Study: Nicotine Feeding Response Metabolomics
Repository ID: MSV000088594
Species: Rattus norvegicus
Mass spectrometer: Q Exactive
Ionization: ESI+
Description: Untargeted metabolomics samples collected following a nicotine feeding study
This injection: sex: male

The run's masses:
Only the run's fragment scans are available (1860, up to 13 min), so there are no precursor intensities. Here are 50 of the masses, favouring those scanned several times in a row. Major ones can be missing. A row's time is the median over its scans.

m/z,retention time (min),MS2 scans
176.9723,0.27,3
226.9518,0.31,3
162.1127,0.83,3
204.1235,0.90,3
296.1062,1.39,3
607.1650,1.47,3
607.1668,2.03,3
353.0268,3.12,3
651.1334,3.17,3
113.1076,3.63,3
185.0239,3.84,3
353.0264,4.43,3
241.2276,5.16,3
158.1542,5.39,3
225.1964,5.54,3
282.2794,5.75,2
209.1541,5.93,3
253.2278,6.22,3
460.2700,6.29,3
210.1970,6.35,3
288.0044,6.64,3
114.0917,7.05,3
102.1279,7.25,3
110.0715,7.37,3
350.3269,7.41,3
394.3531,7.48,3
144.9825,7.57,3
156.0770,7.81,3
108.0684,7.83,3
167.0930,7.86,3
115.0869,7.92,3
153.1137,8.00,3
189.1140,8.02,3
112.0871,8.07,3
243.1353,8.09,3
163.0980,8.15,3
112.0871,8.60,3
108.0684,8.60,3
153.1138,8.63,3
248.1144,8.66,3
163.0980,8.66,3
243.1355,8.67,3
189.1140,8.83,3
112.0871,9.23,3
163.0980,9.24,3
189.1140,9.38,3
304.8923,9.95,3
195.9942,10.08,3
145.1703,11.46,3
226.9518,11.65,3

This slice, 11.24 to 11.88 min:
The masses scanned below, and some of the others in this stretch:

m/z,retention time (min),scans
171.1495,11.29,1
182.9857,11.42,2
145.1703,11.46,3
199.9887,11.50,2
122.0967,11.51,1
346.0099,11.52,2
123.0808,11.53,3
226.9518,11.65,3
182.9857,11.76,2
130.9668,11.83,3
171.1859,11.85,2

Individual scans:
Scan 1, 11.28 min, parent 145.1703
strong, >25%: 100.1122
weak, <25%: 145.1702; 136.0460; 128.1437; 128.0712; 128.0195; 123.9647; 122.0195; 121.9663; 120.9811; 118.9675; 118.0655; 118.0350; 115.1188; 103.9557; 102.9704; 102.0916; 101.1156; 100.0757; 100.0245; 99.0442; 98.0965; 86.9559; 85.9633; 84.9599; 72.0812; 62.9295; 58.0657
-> Likely formula C8H20N2 ([M+H]+, ion C8H21N2+). (p = 0.73).
Peaks:
  58.0657 C3H8N+ (C5H13N lost)
  72.0812 C4H10N+ (C4H11N lost)
  100.1122 C6H14N+ (C2H7N lost)
  145.1702 precursor

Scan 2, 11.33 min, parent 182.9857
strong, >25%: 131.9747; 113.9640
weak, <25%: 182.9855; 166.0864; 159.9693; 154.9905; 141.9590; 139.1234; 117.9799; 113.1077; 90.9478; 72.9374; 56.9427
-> Likely inorganic or metal-containing ion. (p = 0.80)

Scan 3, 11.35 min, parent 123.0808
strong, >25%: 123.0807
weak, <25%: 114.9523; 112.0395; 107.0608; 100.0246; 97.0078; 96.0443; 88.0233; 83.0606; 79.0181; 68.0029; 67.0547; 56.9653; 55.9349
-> Ion formula C8H11O+; adduct and structure open. A better scan would help confirm this.

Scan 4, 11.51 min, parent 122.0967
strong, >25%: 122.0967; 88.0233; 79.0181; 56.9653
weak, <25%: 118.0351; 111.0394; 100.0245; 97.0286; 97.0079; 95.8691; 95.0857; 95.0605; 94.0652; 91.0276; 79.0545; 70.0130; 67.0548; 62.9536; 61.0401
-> Ion formula C8H12N+; adduct and structure open. A better scan would help confirm this. Much of the strong signal is not assigned to this ion.

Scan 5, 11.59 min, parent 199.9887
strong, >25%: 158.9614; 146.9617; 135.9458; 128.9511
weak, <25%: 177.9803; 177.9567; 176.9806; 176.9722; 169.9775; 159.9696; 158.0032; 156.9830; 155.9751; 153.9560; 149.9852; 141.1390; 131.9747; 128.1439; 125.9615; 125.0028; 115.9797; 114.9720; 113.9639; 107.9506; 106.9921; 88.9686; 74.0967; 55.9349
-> Likely inorganic or metal-containing ion. (p = 0.80)

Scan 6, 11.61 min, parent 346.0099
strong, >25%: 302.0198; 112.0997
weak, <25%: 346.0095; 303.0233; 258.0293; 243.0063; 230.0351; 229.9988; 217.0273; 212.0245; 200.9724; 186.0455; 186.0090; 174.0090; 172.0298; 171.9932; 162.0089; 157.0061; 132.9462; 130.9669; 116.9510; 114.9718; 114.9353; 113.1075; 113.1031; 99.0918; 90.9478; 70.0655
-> Losses from the precursor: CO2 to 302.0198. By mass alone: 113.1075 C6H13N2+, 99.0918 C5H11N2+, 70.0655 C4H8N+.

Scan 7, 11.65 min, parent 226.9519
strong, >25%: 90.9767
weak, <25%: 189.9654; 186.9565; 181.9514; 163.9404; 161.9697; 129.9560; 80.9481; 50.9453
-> Likely salt cluster ion. (p = 0.80)

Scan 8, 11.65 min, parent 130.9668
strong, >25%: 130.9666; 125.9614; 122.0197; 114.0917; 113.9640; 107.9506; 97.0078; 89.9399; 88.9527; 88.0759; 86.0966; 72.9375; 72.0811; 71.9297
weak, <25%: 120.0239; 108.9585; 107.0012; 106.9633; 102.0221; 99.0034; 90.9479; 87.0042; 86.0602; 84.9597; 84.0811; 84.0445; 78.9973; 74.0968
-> Probably not a sample metabolite as such: iron adduct ion, FeC2H5NO2+. (p = 0.97)

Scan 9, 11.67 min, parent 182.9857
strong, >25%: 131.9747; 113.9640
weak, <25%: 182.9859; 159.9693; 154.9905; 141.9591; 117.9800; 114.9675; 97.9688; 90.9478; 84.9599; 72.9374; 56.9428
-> Likely inorganic or metal-containing ion. (p = 0.80)

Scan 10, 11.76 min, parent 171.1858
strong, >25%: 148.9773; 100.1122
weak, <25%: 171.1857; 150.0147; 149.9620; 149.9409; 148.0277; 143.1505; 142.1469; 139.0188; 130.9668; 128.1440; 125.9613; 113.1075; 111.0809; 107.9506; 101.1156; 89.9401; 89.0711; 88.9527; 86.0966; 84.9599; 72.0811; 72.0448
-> Likely formula C10H22N2 ([M+H]+, ion C10H23N2+). (p = 0.87).
Peaks:
  72.0811 C4H10N+ (C6H13N lost)
  86.0966 C5H12N+ (C5H11N lost)
  100.1122 C6H14N+ (C4H9N lost)
  113.1075 C6H13N2+ (C4H10 lost)
  171.1857 precursor

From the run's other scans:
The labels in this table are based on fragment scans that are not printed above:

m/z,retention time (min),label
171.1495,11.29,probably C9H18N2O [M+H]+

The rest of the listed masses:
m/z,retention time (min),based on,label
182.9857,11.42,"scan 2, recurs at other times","probably an inorganic or metal-containing ion (perhaps background, or a peak's tail)"
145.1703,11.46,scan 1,probably C8H20N2 [M+H]+
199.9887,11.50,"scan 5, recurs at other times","probably an inorganic or metal-containing ion (perhaps background, or a peak's tail)"
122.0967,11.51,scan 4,probably C8H12N+ (the spectrum may be mixed)
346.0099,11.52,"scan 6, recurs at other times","unassigned (perhaps background, or a peak's tail)"
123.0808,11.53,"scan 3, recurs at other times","probably C8H11O+ (perhaps background, or a peak's tail)"
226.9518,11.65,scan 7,probably a salt cluster ion
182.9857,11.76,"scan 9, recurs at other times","probably an inorganic or metal-containing ion (perhaps background, or a peak's tail)"
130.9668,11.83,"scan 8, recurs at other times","probably an iron adduct ion (perhaps background, or a peak's tail)"
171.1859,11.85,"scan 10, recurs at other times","probably C10H22N2 [M+H]+ (perhaps background, or a peak's tail)"